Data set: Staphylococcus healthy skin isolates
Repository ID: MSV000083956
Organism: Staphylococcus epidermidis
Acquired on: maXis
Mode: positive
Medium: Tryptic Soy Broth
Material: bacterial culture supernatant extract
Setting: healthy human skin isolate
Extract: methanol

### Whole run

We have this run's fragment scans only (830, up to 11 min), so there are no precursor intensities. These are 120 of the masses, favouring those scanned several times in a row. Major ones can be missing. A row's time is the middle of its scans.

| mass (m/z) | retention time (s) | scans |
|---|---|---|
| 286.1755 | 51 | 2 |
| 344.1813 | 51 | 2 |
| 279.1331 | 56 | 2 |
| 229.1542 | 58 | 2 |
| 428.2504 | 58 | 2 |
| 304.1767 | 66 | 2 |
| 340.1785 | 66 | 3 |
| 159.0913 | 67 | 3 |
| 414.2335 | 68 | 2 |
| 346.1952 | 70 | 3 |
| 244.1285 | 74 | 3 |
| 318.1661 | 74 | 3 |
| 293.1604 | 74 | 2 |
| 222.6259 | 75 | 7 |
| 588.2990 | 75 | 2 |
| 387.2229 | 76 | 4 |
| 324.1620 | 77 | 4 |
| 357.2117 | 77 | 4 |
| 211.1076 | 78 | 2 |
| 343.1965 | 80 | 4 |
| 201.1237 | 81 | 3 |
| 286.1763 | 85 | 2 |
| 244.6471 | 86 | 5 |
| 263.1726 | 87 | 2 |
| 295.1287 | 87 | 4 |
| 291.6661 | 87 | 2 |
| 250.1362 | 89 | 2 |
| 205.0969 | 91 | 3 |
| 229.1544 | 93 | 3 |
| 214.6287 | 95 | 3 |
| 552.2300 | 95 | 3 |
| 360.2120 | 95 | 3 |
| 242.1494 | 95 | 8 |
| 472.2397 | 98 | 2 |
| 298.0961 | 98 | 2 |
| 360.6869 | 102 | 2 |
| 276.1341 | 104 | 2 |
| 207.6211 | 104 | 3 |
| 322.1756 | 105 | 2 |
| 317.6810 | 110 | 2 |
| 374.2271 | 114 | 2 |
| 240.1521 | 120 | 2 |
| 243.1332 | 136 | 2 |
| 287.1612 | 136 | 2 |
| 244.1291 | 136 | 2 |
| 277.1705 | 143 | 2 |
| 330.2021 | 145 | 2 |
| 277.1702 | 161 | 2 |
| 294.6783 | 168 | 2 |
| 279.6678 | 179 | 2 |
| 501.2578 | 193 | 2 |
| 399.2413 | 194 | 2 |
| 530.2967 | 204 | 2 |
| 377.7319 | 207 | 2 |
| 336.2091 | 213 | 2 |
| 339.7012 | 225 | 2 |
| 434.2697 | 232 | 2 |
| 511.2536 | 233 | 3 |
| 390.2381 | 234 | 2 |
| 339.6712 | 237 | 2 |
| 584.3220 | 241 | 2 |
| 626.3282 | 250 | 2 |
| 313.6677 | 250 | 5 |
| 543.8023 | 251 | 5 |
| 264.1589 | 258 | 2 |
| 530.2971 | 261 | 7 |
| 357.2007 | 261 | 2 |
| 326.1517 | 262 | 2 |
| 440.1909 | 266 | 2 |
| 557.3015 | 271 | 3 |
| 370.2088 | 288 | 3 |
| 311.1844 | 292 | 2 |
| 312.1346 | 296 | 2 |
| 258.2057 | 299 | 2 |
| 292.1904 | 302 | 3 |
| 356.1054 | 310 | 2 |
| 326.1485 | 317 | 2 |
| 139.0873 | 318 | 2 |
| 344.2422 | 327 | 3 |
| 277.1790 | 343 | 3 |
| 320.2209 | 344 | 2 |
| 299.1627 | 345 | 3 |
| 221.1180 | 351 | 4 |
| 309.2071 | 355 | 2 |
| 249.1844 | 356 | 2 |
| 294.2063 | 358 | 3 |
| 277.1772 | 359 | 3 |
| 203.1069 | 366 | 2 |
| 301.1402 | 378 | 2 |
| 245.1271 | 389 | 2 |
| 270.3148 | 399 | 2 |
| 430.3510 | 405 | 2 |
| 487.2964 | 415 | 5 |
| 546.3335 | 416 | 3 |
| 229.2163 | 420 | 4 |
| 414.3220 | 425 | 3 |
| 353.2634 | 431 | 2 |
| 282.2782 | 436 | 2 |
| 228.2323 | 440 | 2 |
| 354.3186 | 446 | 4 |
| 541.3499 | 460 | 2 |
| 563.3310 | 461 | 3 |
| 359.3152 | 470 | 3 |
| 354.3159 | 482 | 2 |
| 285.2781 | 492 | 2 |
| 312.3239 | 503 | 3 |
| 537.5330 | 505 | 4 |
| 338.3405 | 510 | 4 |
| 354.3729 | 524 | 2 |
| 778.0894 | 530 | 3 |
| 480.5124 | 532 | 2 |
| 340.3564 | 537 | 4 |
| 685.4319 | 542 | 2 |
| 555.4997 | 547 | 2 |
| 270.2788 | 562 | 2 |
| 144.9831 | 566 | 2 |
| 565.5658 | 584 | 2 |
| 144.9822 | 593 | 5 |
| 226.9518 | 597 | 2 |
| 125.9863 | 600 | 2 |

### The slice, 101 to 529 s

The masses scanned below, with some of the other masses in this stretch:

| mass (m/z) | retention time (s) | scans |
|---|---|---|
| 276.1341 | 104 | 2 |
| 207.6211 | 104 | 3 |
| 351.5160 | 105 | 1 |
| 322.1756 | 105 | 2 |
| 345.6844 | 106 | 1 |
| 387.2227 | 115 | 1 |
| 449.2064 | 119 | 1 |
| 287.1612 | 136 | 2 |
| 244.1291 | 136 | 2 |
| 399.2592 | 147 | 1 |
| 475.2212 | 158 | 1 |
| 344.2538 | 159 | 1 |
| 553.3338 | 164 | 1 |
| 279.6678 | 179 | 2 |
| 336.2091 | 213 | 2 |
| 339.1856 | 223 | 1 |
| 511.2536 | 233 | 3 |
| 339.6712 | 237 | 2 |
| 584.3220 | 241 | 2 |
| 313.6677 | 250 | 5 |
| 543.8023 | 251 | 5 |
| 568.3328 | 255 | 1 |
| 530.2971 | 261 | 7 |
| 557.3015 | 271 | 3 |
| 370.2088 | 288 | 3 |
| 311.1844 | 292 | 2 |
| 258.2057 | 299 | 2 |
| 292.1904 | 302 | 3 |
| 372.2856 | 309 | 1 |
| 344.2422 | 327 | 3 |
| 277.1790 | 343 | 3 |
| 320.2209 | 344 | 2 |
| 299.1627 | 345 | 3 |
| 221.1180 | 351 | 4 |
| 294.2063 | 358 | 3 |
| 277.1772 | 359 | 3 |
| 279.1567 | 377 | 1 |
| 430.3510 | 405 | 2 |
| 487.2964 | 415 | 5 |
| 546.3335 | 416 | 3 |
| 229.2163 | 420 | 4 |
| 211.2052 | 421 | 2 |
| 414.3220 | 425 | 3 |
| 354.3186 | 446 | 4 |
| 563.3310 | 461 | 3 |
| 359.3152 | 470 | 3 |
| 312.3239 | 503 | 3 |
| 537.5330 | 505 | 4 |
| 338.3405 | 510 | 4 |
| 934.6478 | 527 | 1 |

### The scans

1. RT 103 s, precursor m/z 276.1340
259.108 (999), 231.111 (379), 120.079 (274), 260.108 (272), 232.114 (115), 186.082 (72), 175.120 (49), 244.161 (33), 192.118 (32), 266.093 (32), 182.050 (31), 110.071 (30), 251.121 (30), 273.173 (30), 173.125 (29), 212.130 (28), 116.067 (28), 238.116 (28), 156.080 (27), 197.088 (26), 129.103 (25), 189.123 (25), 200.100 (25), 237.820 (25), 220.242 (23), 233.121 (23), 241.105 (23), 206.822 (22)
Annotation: Best ion formula, uncertain: C14H18N3O3+.
Candidates for C14H17N3O3 [M+H]+, with the chance of each: Cyclo(S-Phe-S-Gln), NC(=O)CCC1NC(=O)C(Cc2ccccc2)NC1=O, p=0.45; something else, p=0.55
Assigned peaks: 259.108 = C14H15N2O3+; 231.111 = C13H15N2O2+; 120.079 = C8H10N+

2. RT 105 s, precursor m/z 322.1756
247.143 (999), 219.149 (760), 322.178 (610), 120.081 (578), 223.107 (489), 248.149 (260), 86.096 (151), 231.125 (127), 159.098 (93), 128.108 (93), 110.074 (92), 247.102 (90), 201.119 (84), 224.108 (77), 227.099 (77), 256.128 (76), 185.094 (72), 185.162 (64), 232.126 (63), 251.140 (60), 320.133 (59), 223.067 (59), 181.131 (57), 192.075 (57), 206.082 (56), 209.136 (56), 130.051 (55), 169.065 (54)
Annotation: Best ion formula, uncertain: C16H24N3O4+.
Candidates for C16H23N3O4 [M+H]+, with the chance of each: Val-Phe-Gly, CC(C)C(N)C(=O)NC(Cc1ccccc1)C(=O)NCC(=O)O, p=0.21; Phe-Val-Gly, CC(C)C(NC(=O)C(N)Cc1ccccc1)C(=O)NCC(=O)O, p=0.12; CCCC(N)C(=O)NC(Cc1ccccc1)C(=O)NCC(=O)O (in silico), p=0.05; something else, p=0.62
Assigned peaks: 322.178 = C16H24N3O4+ (precursor); 256.128 = C11H18N3O4+; 251.140 = C13H19N2O3+; 247.143 = C14H19N2O2+; 223.107 = C11H15N2O3+; 219.149 = C13H19N2O+; 206.082 = C11H12NO3+; 192.075 = C9H10N3O2+; 181.131 = C10H17N2O+; 169.065 = C12H9O+; 130.051 = C5H8NO3+; 128.108 = C7H14NO+; 120.081 = C8H10N+; 86.096 = C5H12N+

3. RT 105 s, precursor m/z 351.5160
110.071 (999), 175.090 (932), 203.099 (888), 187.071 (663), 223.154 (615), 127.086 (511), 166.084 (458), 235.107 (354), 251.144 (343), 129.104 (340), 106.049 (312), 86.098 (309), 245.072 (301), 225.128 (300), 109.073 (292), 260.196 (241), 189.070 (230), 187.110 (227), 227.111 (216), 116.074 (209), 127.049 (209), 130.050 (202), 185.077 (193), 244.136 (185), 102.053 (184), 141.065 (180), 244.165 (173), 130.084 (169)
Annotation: Low-mass fragments fit 129.104 C6H13N2O+, 106.049 C3H8NO3+, 102.053 C4H8NO2+, 86.098 C5H12N+. Commonly read as 86.098 (leucine or isoleucine immonium), though other structures fit. No confident formula. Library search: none.

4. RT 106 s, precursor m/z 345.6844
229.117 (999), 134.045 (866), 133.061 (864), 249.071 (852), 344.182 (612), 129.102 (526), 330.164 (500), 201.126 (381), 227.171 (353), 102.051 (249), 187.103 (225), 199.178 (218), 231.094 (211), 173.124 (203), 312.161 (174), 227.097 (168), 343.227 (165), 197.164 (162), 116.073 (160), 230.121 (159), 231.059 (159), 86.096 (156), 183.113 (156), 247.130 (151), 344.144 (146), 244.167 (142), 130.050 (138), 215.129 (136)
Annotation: Low-mass fragments fit 86.096 C5H12N+. Commonly read as 86.096 (leucine or isoleucine immonium), though other structures fit. No confident formula. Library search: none.

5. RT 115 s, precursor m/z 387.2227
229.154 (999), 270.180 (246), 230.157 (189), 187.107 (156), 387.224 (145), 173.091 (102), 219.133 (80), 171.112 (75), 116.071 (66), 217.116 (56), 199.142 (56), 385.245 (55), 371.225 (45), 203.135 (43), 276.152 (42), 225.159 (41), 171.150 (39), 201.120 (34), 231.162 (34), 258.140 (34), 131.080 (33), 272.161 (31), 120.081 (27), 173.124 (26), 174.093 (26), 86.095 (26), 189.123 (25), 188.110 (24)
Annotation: Ion C17H31N4O6+, likely [M+H]+ of C17H30N4O6; structure open. Class: Polypeptides.
Assigned peaks: 387.224 = C17H31N4O6+ (precursor); 276.152 = C11H22N3O5+; 270.180 = C13H24N3O3+; 229.154 = C11H21N2O3+; 225.159 = C12H21N2O2+; 219.133 = C9H19N2O4+; 217.116 = C9H17N2O4+; 199.142 = C10H19N2O2+; 187.107 = C8H15N2O3+; 173.091 = C7H13N2O3+; 171.112 = C8H15N2O2+; 116.071 = C5H10NO2+

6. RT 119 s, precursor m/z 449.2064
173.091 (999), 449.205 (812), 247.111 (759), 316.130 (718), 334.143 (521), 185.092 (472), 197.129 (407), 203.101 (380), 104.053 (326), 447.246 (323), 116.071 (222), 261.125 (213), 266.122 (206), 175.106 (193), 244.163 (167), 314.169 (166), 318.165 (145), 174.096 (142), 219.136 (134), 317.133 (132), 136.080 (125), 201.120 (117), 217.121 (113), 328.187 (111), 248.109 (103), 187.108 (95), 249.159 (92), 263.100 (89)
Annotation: Ion C18H33N4O7S+, likely [M+H]+ of C18H32N4O7S; structure open. Class: Carboxylic acids and derivatives.
Candidates for C18H32N4O7S [M+H]+, with the chance of each: CSCCC(NC(=O)C(NC(=O)C(N)C(C)O)C(C)O)C(=O)N1CCCC1C(=O)O, p=0.43; something else, p=0.57
Assigned peaks: 449.205 = C18H33N4O7S+ (precursor); 314.169 = C14H24N3O5+; 263.100 = C8H15N4O6+; 261.125 = C11H21N2O3S+; 249.159 = C14H21N2O2+; 247.111 = C10H19N2O3S+; 244.163 = C11H22N3O3+; 217.121 = C14H17O2+; 203.101 = C8H15N2O4+; 197.129 = C10H17N2O2+; 187.108 = C8H15N2O3+; 185.092 = C8H13N2O3+; 175.106 = C7H15N2O3+; 173.091 = C7H13N2O3+; 136.080 = C5H14NOS+; 116.071 = C5H10NO2+; 104.053 = C4H10NS+

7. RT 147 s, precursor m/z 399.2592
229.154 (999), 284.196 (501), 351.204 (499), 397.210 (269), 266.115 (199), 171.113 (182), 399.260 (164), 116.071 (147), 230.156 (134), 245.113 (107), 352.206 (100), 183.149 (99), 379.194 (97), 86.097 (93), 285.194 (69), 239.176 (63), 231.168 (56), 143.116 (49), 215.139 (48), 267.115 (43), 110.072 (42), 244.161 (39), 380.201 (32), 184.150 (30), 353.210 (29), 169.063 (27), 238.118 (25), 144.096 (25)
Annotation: Ion C19H35N4O5+, likely [M+H]+ of C19H34N4O5; structure open.
Assigned peaks: 399.260 = C19H35N4O5+ (precursor); 351.204 = C17H27N4O4+; 284.196 = C14H26N3O3+; 245.113 = C10H17N2O5+; 231.168 = C11H23N2O3+; 229.154 = C11H21N2O3+; 215.139 = C10H19N2O3+; 183.149 = C10H19N2O+; 171.113 = C8H15N2O2+; 143.116 = C7H15N2O+; 116.071 = C5H10NO2+; 110.072 = C5H8N3+; 86.097 = C5H12N+

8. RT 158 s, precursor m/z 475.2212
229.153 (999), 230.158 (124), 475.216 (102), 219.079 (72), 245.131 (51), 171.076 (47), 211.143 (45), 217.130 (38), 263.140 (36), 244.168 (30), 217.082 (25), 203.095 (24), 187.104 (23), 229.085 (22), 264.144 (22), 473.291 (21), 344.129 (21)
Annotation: Ion C20H35N4O7S+, likely [M+H]+ of C20H34N4O7S; structure open.
Candidates for C20H34N4O7S [M+H]+, with the chance of each: CCC(C)C(NC(=O)C1CCCN1C(=O)C(CCSC)NC(=O)C(N)CC(=O)O)C(=O)O (in silico), p=0.10; CSCCC(NC(=O)C(N)CC(=O)O)C(=O)N1CCCC1C(=O)NC(CC(C)C)C(=O)O (in silico), p=0.04; something else, p=0.86
Assigned peaks: 475.216 = C20H35N4O7S+ (precursor); 229.153 = C11H21N2O3+; 211.143 = C11H19N2O2+; 171.076 = C7H11N2O3+

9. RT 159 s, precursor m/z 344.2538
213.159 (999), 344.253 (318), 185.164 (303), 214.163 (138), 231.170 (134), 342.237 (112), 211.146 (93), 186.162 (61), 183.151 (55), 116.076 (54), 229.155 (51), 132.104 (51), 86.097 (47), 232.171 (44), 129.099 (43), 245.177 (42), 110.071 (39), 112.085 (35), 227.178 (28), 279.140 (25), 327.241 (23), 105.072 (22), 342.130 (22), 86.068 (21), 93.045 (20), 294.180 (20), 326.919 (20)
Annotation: Ion C17H34N3O4+, likely [M+H]+ of C17H33N3O4; structure open. Class: Polypeptides.
Assigned peaks: 344.253 = C17H34N3O4+ (precursor); 231.170 = C11H23N2O3+; 229.155 = C11H21N2O3+; 213.159 = C11H21N2O2+; 185.164 = C10H21N2O+; 183.151 = C10H19N2O+; 86.097 = C5H12N+

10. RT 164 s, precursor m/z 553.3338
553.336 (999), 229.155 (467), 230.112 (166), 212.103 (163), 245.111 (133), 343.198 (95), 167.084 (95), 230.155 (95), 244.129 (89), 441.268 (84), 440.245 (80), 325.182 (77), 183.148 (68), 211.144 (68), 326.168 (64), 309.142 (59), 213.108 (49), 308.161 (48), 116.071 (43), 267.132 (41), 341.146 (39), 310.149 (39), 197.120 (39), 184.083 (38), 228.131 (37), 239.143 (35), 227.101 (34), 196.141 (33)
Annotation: Ion C26H45N6O7+, likely [M+H]+ of C26H44N6O7; structure open.
Assigned peaks: 553.336 = C26H45N6O7+ (precursor); 441.268 = C21H37N4O6+; 440.245 = C20H34N5O6+; 341.146 = C14H21N4O6+; 325.182 = C10H25N6O6+; 310.149 = C13H20N5O4+; 308.161 = C15H22N3O4+; 244.129 = C10H18N3O4+; 230.112 = C9H16N3O4+; 229.155 = C11H21N2O3+; 228.131 = C5H18N5O5+; 212.103 = C9H14N3O3+; 211.144 = C11H19N2O2+; 196.141 = C5H18N5O3+; 183.148 = C10H19N2O+; 167.084 = C13H11+; 116.071 = C5H10NO2+

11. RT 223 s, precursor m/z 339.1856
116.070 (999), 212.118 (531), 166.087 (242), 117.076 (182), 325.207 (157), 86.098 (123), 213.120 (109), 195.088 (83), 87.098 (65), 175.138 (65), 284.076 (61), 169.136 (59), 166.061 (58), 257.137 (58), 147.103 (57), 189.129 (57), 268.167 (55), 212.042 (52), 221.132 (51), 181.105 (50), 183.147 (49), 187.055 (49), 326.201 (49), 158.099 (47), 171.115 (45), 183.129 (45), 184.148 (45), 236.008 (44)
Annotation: Low-mass fragments fit 116.070 C5H10NO2+, 86.098 C5H12N+. No confident formula. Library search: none.

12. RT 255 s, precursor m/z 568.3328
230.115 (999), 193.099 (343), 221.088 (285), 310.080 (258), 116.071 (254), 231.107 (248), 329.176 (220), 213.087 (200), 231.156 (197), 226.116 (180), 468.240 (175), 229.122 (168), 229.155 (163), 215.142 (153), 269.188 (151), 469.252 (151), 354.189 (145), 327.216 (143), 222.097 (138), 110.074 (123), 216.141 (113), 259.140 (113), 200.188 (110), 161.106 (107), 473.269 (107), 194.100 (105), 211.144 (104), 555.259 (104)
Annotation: Low-mass fragments fit 116.071 C5H10NO2+. No confident formula. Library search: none.

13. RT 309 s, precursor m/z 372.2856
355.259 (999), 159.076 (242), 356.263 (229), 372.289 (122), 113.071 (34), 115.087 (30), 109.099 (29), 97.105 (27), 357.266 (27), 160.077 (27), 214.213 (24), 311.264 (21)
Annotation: Ion C19H38N3O4+, likely [M+H]+ of C19H37N3O4; structure open. Class: Carboxylic acids and derivatives.
Assigned peaks: 372.289 = C19H38N3O4+ (precursor); 355.259 = C19H35N2O4+; 159.076 = C6H11N2O3+

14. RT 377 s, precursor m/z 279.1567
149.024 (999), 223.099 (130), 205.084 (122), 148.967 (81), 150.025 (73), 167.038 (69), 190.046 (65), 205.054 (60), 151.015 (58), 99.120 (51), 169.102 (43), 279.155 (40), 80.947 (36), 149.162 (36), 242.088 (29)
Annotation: Ion C16H23O4+, likely [M+H]+ of C16H22O4; structure open. Class: Benzene and substituted derivatives.
Assigned peaks: 279.155 = C16H23O4+ (precursor); 223.099 = C12H15O4+; 205.084 = C12H13O3+; 169.102 = C13H13+; 149.024 = C8H5O3+

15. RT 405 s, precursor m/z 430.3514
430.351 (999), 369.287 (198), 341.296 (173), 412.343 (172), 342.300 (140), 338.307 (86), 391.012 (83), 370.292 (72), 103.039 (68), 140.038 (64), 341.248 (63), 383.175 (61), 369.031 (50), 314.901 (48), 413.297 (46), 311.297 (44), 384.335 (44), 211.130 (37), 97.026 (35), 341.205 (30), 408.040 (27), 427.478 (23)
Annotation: Neutral losses: H2O to 412.343. Formula candidates: C24H48NO5+, score 0.89. If right, neutral C24H47NO5, [M+H]+. Assuming C24H48NO5+: assigned product ions: 412.343 C24H46NO4+, 342.300 C20H40NO3+, 338.307 C21H40NO2+, 311.297 C20H39O2+, 103.039 C4H7O3+. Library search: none.

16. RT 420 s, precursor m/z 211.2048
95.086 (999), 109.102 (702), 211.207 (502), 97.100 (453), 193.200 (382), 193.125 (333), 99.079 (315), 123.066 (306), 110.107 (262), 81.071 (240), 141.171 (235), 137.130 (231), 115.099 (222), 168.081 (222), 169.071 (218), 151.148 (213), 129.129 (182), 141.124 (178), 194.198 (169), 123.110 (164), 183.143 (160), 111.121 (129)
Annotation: Composition C14H27O+; not identified further.
Assigned peaks: 211.207 = C14H27O+ (precursor); 151.148 = C11H19+; 129.129 = C8H17O+; 109.102 = C8H13+; 99.079 = C6H11O+; 97.100 = C7H13+; 95.086 = C7H11+; 81.071 = C6H9+

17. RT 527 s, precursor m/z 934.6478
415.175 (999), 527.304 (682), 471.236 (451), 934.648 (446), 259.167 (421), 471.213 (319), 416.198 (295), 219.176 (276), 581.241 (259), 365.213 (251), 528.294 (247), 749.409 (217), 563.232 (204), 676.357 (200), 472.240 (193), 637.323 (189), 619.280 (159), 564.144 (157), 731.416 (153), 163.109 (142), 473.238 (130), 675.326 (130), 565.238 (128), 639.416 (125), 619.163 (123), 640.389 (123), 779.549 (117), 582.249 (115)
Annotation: Best ion formula, uncertain: C56H88NO10+. A better scan would help confirm this.
Assigned peaks: 934.648 = C56H88NO10+ (precursor); 779.549 = C48H75O8+; 640.389 = C37H54NO8+; 639.416 = C35H59O10+; 581.241 = C32H37O10+; 565.238 = C32H37O9+; 528.294 = C30H42NO7+; 527.304 = C31H43O7+; 415.175 = C23H27O7+; 259.167 = C17H23O2+; 219.176 = C15H23O+

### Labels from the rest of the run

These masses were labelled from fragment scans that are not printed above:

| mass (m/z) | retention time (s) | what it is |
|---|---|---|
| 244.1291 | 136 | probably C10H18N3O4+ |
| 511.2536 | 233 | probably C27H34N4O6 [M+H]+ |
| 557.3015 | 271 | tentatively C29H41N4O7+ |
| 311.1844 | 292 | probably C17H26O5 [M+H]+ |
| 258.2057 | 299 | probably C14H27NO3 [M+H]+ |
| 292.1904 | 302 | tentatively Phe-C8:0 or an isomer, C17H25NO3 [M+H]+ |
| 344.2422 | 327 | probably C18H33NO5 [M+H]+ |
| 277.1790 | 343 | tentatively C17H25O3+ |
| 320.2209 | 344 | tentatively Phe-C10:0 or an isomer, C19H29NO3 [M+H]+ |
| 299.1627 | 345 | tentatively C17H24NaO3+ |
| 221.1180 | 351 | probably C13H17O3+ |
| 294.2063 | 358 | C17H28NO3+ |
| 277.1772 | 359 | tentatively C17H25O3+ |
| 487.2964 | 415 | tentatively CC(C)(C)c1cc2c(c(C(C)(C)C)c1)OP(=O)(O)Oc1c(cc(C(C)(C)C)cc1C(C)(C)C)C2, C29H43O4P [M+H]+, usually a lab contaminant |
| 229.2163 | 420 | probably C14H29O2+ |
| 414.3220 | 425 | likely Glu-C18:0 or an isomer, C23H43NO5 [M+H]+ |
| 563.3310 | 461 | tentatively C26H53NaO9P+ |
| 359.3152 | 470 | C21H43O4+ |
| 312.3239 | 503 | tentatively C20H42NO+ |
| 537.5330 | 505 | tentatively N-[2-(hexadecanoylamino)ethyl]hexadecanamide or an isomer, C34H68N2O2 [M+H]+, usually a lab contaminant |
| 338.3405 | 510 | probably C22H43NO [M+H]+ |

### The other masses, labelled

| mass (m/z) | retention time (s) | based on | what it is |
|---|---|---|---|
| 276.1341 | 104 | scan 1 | tentatively C14H18N3O3+ |
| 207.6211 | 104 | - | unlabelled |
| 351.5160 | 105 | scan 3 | unlabelled |
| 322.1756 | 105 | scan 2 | tentatively C16H24N3O4+ |
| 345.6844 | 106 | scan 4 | unlabelled |
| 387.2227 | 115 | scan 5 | probably C17H30N4O6 [M+H]+ |
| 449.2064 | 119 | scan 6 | probably C18H32N4O7S [M+H]+ |
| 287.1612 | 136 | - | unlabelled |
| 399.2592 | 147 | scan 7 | probably C19H34N4O5 [M+H]+ |
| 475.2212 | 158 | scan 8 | probably C20H34N4O7S [M+H]+ |
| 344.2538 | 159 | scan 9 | probably C17H33N3O4 [M+H]+ |
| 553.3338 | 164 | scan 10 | probably C26H44N6O7 [M+H]+ |
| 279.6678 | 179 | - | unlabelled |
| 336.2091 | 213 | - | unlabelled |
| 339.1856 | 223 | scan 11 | unlabelled |
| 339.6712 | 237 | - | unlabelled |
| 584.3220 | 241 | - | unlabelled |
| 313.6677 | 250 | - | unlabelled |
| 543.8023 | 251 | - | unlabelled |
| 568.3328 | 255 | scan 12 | unlabelled |
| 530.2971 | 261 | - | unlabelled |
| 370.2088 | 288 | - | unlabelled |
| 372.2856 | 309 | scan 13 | probably C19H37N3O4 [M+H]+ |
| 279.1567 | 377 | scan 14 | probably C16H22O4 [M+H]+ |
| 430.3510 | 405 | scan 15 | unlabelled |
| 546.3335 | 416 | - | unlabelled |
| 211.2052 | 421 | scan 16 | C14H27O+ |
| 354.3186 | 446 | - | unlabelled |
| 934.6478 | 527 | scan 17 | tentatively C56H88NO10+ |